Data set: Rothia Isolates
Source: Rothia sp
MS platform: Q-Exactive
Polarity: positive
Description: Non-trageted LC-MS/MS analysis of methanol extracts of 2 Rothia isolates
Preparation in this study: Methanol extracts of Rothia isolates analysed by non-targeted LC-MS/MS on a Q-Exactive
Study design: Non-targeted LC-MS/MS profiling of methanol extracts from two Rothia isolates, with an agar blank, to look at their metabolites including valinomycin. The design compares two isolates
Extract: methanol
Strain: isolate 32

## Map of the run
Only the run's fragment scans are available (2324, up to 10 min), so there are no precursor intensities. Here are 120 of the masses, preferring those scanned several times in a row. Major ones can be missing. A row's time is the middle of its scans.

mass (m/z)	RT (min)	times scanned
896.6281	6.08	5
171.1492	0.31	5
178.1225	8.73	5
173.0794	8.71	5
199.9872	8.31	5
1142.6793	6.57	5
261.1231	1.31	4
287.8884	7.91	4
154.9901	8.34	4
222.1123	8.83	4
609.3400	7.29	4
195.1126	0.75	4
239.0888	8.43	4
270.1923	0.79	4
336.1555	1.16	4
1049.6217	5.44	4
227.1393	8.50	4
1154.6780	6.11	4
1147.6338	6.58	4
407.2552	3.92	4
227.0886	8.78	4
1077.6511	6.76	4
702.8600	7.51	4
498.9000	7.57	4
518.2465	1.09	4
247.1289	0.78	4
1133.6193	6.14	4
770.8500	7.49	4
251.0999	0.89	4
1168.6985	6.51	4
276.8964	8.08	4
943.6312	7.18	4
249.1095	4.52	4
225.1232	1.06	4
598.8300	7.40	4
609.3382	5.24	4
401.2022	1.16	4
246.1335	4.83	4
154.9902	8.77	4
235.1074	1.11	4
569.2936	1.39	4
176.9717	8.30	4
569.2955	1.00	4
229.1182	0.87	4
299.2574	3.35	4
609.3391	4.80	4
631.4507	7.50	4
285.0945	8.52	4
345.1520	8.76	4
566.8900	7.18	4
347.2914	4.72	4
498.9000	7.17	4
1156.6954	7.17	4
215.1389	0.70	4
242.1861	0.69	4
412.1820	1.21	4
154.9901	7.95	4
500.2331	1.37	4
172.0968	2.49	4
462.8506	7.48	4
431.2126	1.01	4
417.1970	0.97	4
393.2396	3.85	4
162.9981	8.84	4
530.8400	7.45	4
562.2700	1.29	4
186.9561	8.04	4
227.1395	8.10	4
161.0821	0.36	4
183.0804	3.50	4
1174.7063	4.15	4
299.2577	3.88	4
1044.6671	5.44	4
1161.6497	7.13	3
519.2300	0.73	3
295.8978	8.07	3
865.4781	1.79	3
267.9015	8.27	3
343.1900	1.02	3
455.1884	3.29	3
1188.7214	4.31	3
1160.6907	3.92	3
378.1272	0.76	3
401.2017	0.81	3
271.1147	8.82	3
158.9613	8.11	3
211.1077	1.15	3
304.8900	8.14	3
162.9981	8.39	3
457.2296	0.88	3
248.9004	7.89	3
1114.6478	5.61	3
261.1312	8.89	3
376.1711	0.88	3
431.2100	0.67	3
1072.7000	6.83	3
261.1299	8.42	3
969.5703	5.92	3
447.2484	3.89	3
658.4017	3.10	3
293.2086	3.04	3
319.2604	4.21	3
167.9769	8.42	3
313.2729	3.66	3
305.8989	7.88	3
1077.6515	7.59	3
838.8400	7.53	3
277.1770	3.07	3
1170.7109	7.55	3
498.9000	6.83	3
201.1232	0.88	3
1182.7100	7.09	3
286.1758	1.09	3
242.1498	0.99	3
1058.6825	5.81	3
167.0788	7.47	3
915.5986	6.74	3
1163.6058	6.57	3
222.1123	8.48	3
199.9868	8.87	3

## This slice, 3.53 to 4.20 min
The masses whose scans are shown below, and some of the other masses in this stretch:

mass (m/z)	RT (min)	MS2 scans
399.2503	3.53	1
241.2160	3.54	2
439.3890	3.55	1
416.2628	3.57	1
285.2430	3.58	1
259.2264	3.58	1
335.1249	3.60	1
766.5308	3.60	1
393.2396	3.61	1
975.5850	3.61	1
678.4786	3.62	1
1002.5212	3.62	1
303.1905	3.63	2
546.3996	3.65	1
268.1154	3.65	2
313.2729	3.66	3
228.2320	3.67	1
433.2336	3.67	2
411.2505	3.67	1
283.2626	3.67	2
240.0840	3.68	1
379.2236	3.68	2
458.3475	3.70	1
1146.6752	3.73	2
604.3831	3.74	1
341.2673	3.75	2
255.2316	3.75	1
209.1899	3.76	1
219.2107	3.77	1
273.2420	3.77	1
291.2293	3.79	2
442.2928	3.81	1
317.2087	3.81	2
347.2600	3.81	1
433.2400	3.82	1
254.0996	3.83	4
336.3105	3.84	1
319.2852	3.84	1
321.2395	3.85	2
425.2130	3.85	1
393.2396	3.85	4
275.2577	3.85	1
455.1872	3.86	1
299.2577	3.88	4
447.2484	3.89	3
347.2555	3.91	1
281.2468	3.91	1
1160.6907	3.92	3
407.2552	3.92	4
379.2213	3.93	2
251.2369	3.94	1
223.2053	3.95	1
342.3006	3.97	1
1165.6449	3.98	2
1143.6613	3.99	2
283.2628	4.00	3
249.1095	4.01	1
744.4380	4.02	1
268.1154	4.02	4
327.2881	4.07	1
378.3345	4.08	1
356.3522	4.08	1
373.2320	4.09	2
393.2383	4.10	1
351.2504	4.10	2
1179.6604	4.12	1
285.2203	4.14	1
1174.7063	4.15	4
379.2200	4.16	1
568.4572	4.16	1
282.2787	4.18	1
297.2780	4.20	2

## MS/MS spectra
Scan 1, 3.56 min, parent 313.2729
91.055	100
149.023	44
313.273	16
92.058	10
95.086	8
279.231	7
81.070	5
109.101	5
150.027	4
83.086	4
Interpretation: A weak lead: MG 16:0, C19H38O4, [M+H-H2O]+.
Peaks: 81.070 C6H9+; 83.086 C6H11+; 91.055 C7H7+; 95.086 C7H11+; 109.101 C8H13+; 279.231 C18H31O2+; 313.273 precursor

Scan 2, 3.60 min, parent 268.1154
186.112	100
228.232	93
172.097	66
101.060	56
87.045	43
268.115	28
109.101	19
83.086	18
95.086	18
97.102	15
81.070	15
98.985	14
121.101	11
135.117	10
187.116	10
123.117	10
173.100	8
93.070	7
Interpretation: Low-mass fragments fit 172.097 C8H14NO3+, 109.101 C8H13+, 101.060 C5H9O2+, 97.102 C7H13+, 95.086 C7H11+, 93.070 C7H9+, 87.045 C4H7O2+, 83.086 C6H11+, 81.070 C6H9+. No formula scored well. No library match.

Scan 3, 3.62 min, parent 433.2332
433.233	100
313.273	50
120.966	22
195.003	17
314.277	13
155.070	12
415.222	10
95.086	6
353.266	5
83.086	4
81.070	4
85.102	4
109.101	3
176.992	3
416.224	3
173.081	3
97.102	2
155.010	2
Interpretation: Composition C19H39NaO7P+; not identified further. Another ion of the same compound would help confirm this.

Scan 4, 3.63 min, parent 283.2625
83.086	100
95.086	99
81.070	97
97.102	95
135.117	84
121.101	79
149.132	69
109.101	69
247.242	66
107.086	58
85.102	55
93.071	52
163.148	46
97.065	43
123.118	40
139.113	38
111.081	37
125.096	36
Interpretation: C18H35O2+; most likely C18H34O2 as [M+H]+. No structure assigned.
Peaks: 81.070 C6H9+; 83.086 C6H11+; 85.102 C6H13+; 95.086 C7H11+; 97.065 C6H9O+; 97.102 C7H13+; 107.086 C8H11+; 109.101 C8H13+; 111.081 C7H11O+; 121.101 C9H13+; 125.096 C8H13O+; 135.117 C10H15+; 149.132 C11H17+; 247.242 C18H31+

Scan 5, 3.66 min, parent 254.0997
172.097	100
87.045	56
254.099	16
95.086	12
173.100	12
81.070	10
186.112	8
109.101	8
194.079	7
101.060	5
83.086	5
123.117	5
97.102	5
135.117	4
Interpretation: [M+Na]+ of C10H17NO5; best candidate, uncertain: 2-[acetyl(2-acetyloxyethyl)amino]ethyl acetate, CC(=O)OCCN(CCOC(C)=O)C(C)=O.
Candidates for C10H17NO5 [M+Na]+, with the chance of each: 2-[acetyl(2-acetyloxyethyl)amino]ethyl acetate, CC(=O)OCCN(CCOC(C)=O)C(C)=O, p=0.62; something else, p=0.38
Peaks: 81.070 C6H9+; 83.086 C6H11+; 87.045 C4H7O2+; 95.086 C7H11+; 97.102 C7H13+; 101.060 C5H9O2+; 109.101 C8H13+; 123.117 C9H15+; 172.097 C8H14NO3+; 186.112 C9H16NO3+; 194.079 C8H13NNaO3+; 254.099 precursor

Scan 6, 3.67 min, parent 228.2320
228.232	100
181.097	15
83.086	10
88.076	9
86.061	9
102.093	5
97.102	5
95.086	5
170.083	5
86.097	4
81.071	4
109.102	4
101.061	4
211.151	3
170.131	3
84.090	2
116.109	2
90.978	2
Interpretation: C14H30NO+; most likely C14H29NO as [M+H]+. No structure assigned.

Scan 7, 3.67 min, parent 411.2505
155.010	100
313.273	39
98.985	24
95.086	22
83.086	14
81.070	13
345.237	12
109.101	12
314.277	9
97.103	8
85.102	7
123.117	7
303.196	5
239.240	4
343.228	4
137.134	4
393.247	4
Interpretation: Probably LPA 16:0, C19H39O7P, as [M+H]+.
Peaks: 81.070 C6H9+; 83.086 C6H11+; 85.102 C6H13+; 95.086 C7H11+; 98.985 H4O4P+; 109.101 C8H13+; 123.117 C9H15+; 155.010 C3H8O5P+; 303.196 C19H27O3+; 313.273 C19H37O3+

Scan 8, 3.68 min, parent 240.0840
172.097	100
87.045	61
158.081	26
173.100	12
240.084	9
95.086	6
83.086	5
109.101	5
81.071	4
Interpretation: Low-mass fragments fit 172.097 C8H14NO3+, 158.081 C7H12NO3+, 87.045 C4H7O2+, 83.086 C6H11+. Candidate ion formulas, none certain: C9H15NNaO5+, score 0.14. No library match.

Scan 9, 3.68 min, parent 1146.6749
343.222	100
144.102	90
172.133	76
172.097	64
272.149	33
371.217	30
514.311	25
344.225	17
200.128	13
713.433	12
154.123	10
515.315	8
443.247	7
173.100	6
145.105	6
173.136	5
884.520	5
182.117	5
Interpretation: Composition C54H96N7O19+; not identified further. Class: Carboxylic acids and derivatives.
Peaks: 144.102 C7H14NO2+; 154.123 C9H16NO+; 172.097 C8H14NO3+; 172.133 C9H18NO2+; 182.117 C10H16NO2+; 200.128 C10H18NO3+; 272.149 C13H22NO5+; 343.222 C17H31N2O5+; 371.217 C18H31N2O6+

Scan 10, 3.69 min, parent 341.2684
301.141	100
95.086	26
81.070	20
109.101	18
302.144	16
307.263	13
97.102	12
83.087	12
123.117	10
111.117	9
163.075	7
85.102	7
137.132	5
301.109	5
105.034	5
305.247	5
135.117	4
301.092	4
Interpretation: Low-mass fragments fit 137.132 C10H17+, 123.117 C9H15+, 111.117 C8H15+, 109.101 C8H13+, 97.102 C7H13+, 95.086 C7H11+, 85.102 C6H13+, 81.070 C6H9+. No formula scored well. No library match.

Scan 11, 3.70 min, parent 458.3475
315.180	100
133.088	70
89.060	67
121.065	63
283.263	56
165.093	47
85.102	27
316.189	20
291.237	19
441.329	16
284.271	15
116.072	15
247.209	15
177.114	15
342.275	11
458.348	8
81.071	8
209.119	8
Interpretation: Composition C25H48NO6+; not identified further.
Peaks: 85.102 C6H13+; 121.065 C8H9O+; 283.263 C18H35O2+; 315.180 C16H27O6+; 458.348 precursor

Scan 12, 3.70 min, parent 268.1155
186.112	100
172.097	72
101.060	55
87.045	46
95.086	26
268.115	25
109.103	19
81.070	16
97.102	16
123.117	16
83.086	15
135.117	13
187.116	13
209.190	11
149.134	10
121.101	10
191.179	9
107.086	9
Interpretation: Low-mass fragments fit 172.097 C8H14NO3+, 107.086 C8H11+, 101.060 C5H9O2+, 97.102 C7H13+, 95.086 C7H11+, 87.045 C4H7O2+, 83.086 C6H11+, 81.070 C6H9+. Candidate ion formulas, none certain: C11H19NNaO5+, score 0.08. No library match.

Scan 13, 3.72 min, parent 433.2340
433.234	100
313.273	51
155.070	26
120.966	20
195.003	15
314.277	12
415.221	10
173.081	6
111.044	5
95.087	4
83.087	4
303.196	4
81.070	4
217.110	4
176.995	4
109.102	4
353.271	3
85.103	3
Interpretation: Appears at about the same time as scan 7, and together they fit one molecule, C19H39O7P, as [M+H]+ there and [M+Na]+ here. Without that clue: Low-mass fragments fit 155.070 C8H11O3+, 111.044 C6H7O2+, 81.070 C6H9+. No formula scored well. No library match.

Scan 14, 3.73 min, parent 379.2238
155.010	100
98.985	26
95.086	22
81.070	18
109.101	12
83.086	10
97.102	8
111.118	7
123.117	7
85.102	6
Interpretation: Candidate ion formulas, none certain: C18H36O6P+, score 0.53; C23H32NaO3+, score 0.09. If right, neutral C18H35O6P, [M+H]+. Assuming C18H36O6P+: peaks explained: 155.010 C3H8O5P+, 123.117 C9H15+, 109.101 C8H13+, 98.985 H4O4P+, 97.102 C7H13+, 95.086 C7H11+, 85.102 C6H13+, 83.086 C6H11+, 81.070 C6H9+. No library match.

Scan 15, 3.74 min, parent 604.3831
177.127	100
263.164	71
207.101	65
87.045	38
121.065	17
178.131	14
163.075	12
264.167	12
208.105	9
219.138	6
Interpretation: Cc1cc(CCC(=O)OCCOCCOCCOC(=O)CCc2cc(C)c(O)c(C(C)(C)C)c2)cc(C(C)(C)C)c1O or a close isomer (C34H50O8, [M+NH4]+).
Candidates for C34H50O8 [M+NH4]+, with the chance of each: Cc1cc(CCC(=O)OCCOCCOCCOC(=O)CCc2cc(C)c(O)c(C(C)(C)C)c2)cc(C(C)(C)C)c1O, p=0.43; something else, p=0.57
Peaks: 87.045 C4H7O2+; 121.065 C8H9O+; 163.075 C10H11O2+; 177.127 C12H17O+; 207.101 C12H15O3+; 219.138 C14H19O2+; 263.164 C16H23O3+

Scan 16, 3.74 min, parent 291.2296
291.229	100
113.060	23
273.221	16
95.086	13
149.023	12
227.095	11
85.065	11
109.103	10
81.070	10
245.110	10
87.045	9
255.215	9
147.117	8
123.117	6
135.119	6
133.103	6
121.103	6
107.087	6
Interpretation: Composition C17H32NaO2+; not identified further. Another ion of the same compound would help confirm this.

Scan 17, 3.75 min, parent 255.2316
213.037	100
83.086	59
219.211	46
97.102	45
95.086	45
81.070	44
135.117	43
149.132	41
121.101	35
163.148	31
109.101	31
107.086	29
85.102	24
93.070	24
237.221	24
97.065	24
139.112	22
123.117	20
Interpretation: Composition C16H31O2+; not identified further.
Peaks: 81.070 C6H9+; 83.086 C6H11+; 85.102 C6H13+; 93.070 C7H9+; 95.086 C7H11+; 97.065 C6H9O+; 97.102 C7H13+; 107.086 C8H11+; 109.101 C8H13+; 121.101 C9H13+; 123.117 C9H15+; 135.117 C10H15+; 139.112 C9H15O+; 219.211 C16H27+; 237.221 C16H29O+

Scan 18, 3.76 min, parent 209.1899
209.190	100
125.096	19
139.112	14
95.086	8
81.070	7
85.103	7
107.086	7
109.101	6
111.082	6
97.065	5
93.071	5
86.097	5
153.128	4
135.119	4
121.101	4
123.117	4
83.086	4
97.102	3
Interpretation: The ion is best explained as C14H25O+.
Peaks: 81.070 C6H9+; 83.086 C6H11+; 95.086 C7H11+; 97.065 C6H9O+; 97.102 C7H13+; 107.086 C8H11+; 109.101 C8H13+; 121.101 C9H13+; 123.117 C9H15+; 125.096 C8H13O+; 139.112 C9H15O+; 153.128 C10H17O+; 209.190 precursor

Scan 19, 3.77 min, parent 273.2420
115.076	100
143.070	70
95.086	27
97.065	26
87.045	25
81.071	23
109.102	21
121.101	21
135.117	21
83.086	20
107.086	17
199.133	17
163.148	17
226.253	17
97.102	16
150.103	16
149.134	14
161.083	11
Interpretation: Composition C16H33O3+; not identified further.
Peaks: 83.086 C6H11+; 87.045 C4H7O2+; 95.086 C7H11+; 97.065 C6H9O+; 97.102 C7H13+; 107.086 C8H11+; 109.102 C8H13+; 115.076 C6H11O2+; 121.101 C9H13+; 135.117 C10H15+

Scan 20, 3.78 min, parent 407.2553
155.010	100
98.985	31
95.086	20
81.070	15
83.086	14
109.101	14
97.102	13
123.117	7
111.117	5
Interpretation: Composition C20H40O6P+; not identified further.
Peaks: 81.070 C6H9+; 83.086 C6H11+; 95.086 C7H11+; 97.102 C7H13+; 98.985 H4O4P+; 109.101 C8H13+; 111.117 C8H15+; 123.117 C9H15+; 155.010 C3H8O5P+

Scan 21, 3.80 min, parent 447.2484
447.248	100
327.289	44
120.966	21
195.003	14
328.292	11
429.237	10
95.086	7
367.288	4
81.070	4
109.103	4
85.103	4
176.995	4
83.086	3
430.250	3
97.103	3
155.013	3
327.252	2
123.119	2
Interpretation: Losses from the precursor: H2O to 429.237. Low-mass fragments fit 95.086 C7H11+, 81.070 C6H9+. No formula scored well. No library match.

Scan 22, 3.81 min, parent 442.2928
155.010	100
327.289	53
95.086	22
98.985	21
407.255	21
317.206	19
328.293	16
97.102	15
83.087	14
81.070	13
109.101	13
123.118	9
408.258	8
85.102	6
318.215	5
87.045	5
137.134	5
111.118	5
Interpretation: A weak lead: LPA 17:0, C20H41O7P, [M+NH4]+.
Peaks: 81.070 C6H9+; 95.086 C7H11+; 97.102 C7H13+; 98.985 H4O4P+; 109.101 C8H13+; 155.010 C3H8O5P+; 407.255 C20H40O6P+

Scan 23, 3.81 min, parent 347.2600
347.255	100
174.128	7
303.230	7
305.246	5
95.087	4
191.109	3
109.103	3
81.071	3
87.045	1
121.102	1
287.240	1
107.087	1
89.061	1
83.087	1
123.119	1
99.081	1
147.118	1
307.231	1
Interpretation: Losses from the precursor: C2H4O2 to 287.240. No formula scored well. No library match.

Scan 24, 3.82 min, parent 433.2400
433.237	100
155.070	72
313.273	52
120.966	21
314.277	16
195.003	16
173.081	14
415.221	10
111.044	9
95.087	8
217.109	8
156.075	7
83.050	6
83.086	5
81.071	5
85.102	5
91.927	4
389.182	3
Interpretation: Low-mass fragments fit 173.081 C8H13O4+, 155.070 C8H11O3+, 111.044 C6H7O2+. No formula scored well. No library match.

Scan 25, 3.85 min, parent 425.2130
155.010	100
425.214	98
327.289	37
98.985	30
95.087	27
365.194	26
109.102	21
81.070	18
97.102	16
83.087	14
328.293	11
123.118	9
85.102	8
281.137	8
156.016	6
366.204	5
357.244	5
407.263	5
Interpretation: Low-mass fragments fit 109.102 C8H13+, 97.102 C7H13+, 85.102 C6H13+, 81.070 C6H9+. No formula scored well. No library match.

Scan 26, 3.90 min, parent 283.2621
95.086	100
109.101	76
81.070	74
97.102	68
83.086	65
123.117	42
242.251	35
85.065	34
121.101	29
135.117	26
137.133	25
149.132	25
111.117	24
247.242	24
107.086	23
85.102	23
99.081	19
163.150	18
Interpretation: [M+H]+ of C18H34O2. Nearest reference: FA 18:1; the fit is partial.
Peaks: 81.070 C6H9+; 83.086 C6H11+; 85.065 C5H9O+; 85.102 C6H13+; 95.086 C7H11+; 97.102 C7H13+; 99.081 C6H11O+; 107.086 C8H11+; 109.101 C8H13+; 111.117 C8H15+; 121.101 C9H13+; 123.117 C9H15+; 135.117 C10H15+; 137.133 C10H17+; 149.132 C11H17+; 247.242 C18H31+

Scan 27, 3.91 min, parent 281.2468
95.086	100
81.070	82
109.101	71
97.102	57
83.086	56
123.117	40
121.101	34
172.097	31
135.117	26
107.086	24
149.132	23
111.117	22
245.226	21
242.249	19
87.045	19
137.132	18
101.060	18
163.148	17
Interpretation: Composition C18H33O2+; not identified further.
Peaks: 81.070 C6H9+; 83.086 C6H11+; 87.045 C4H7O2+; 95.086 C7H11+; 97.102 C7H13+; 101.060 C5H9O2+; 107.086 C8H11+; 109.101 C8H13+; 111.117 C8H15+; 121.101 C9H13+; 123.117 C9H15+; 135.117 C10H15+; 137.132 C10H17+; 149.132 C11H17+; 163.148 C12H19+; 245.226 C18H29+

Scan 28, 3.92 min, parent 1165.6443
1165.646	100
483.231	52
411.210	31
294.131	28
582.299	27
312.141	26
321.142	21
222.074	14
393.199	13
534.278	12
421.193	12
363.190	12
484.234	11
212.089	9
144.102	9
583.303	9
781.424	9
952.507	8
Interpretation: Low-mass fragments fit 144.102 C7H14NO2+. No formula scored well. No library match.

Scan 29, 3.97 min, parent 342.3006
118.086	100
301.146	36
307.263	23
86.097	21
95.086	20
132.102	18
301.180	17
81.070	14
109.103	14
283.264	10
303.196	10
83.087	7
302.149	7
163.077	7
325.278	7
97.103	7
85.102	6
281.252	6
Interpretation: C20H40NO3+; most likely C20H39NO3 as [M+H]+. No structure assigned.
Peaks: 81.070 C6H9+; 86.097 C5H12N+; 95.086 C7H11+; 118.086 C5H12NO2+; 132.102 C6H14NO2+; 283.264 C18H35O2+; 307.263 C20H35O2+

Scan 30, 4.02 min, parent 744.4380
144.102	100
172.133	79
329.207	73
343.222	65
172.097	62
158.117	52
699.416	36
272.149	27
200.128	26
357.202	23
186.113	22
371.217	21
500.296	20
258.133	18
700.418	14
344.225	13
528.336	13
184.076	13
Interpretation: Tentative composition C35H62N5O12+.
Peaks: 144.102 C7H14NO2+; 158.117 C8H16NO2+; 172.097 C8H14NO3+; 172.133 C9H18NO2+; 184.076 C12H10NO+; 186.113 C9H16NO3+; 200.128 C10H18NO3+; 258.133 C12H20NO5+; 272.149 C13H22NO5+; 329.207 C16H29N2O5+; 343.222 C17H31N2O5+; 357.202 C17H29N2O6+; 371.217 C18H31N2O6+; 500.296 C24H42N3O8+; 699.416 C34H59N4O11+

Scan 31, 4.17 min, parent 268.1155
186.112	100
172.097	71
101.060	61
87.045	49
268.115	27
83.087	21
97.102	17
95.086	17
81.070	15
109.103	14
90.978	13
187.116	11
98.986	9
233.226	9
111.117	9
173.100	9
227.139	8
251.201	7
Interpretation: Low-mass fragments fit 172.097 C8H14NO3+, 111.117 C8H15+, 101.060 C5H9O2+, 97.102 C7H13+, 95.086 C7H11+, 87.045 C4H7O2+, 81.070 C6H9+. No formula scored well. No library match.

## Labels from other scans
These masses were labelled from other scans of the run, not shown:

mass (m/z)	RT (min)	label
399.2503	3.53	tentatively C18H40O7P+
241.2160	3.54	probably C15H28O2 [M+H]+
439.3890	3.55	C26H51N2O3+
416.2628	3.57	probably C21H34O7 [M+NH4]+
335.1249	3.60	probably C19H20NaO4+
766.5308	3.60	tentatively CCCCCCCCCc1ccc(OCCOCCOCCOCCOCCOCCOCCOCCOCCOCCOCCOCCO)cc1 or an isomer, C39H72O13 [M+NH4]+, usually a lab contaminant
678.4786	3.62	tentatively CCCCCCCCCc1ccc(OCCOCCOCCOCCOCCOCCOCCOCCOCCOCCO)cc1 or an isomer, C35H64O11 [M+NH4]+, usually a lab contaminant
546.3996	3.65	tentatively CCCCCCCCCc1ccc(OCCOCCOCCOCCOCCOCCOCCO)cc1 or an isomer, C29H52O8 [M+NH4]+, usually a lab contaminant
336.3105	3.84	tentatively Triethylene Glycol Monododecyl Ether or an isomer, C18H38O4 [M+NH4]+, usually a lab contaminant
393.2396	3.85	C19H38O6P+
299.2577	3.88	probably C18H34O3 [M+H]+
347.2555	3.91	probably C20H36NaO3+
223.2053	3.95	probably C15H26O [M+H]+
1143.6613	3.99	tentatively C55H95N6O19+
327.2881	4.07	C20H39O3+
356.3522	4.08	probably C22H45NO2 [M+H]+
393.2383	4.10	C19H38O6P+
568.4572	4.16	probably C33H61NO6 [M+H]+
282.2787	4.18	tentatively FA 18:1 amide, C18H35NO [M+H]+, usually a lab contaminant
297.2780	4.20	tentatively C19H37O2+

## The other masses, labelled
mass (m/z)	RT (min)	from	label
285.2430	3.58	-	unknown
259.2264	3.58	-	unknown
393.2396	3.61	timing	probably [M+H-H2O]+ of the molecule that gives 411.2505 (likely LPA 16:0)
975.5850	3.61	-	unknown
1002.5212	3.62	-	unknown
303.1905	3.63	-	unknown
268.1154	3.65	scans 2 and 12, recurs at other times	unknown (perhaps background, or a peak's tail)
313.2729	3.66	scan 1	tentatively MG 16:0, C19H38O4 [M+H-H2O]+
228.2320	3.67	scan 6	probably C14H29NO [M+H]+
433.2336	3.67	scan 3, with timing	probably [M+Na]+ of the molecule that gives 411.2505 (likely LPA 16:0)
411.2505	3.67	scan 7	likely LPA 16:0, C19H39O7P [M+H]+
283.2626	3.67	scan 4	probably C18H34O2 [M+H]+
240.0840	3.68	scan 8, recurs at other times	unknown (perhaps background, or a peak's tail)
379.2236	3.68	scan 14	unknown
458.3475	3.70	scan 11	C25H48NO6+
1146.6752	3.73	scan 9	C54H96N7O19+
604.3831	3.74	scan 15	Cc1cc(CCC(=O)OCCOCCOCCOC(=O)CCc2cc(C)c(O)c(C(C)(C)C)c2)cc(C(C)(C)C)c1O or an isomer, C34H50O8 [M+NH4]+, usually a lab contaminant
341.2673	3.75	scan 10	unknown
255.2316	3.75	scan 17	C16H31O2+
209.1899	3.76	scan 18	C14H25O+
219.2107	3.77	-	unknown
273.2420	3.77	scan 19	C16H33O3+
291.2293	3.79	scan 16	probably C17H32NaO2+
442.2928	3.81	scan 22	tentatively LPA 17:0, C20H41O7P [M+NH4]+, often an added standard
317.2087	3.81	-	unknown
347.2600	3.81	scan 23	unknown
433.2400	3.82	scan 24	unknown
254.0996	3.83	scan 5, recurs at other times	tentatively 2-[acetyl(2-acetyloxyethyl)amino]ethyl acetate, C10H17NO5 [M+Na]+, usually a lab contaminant (perhaps background, or a peak's tail)
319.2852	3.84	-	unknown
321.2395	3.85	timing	probably [M+Na]+ of the molecule that gives 299.2577 (C18H34O3)
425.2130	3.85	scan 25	unknown
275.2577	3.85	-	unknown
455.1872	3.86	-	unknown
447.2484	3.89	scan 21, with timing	probably [M+Na]+ of the molecule that gives 442.2928 (tentatively LPA 17:0), often an added standard
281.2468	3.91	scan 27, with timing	probably [M+H-H2O]+ of the molecule that gives 299.2577 (C18H34O3)
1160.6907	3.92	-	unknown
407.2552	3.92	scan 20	C20H40O6P+
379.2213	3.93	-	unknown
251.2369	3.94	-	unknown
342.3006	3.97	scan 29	probably C20H39NO3 [M+H]+
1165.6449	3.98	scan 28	unknown
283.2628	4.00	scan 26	tentatively FA 18:1 or an isomer, C18H34O2 [M+H]+
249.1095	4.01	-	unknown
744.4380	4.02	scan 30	tentatively C35H62N5O12+
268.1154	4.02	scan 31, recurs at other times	unknown (perhaps background, or a peak's tail)
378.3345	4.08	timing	probably [M+Na]+ of the molecule that gives 356.3522 (C22H45NO2)
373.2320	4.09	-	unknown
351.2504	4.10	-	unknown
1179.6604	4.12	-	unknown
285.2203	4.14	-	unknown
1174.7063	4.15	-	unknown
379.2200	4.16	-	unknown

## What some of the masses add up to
- At 3.67 min, 3 masses probably come from one molecule, likely LPA 16:0 (C19H39O7P): 411.2505 [M+H]+, 433.2336 [M+Na]+ and 393.2396 [M+H-H2O]+.
- At 3.81 min, 2 masses probably come from one molecule, tentatively LPA 17:0 (C20H41O7P), often an added standard: 442.2928 [M+NH4]+ and 447.2484 [M+Na]+.
- At 3.88 min, 3 masses probably come from one molecule, C18H34O3: 299.2577 [M+H]+, 321.2395 [M+Na]+ and 281.2468 [M+H-H2O]+.
- At 4.08 min, 2 masses probably come from one molecule, C22H45NO2: 356.3522 [M+H]+ and 378.3345 [M+Na]+.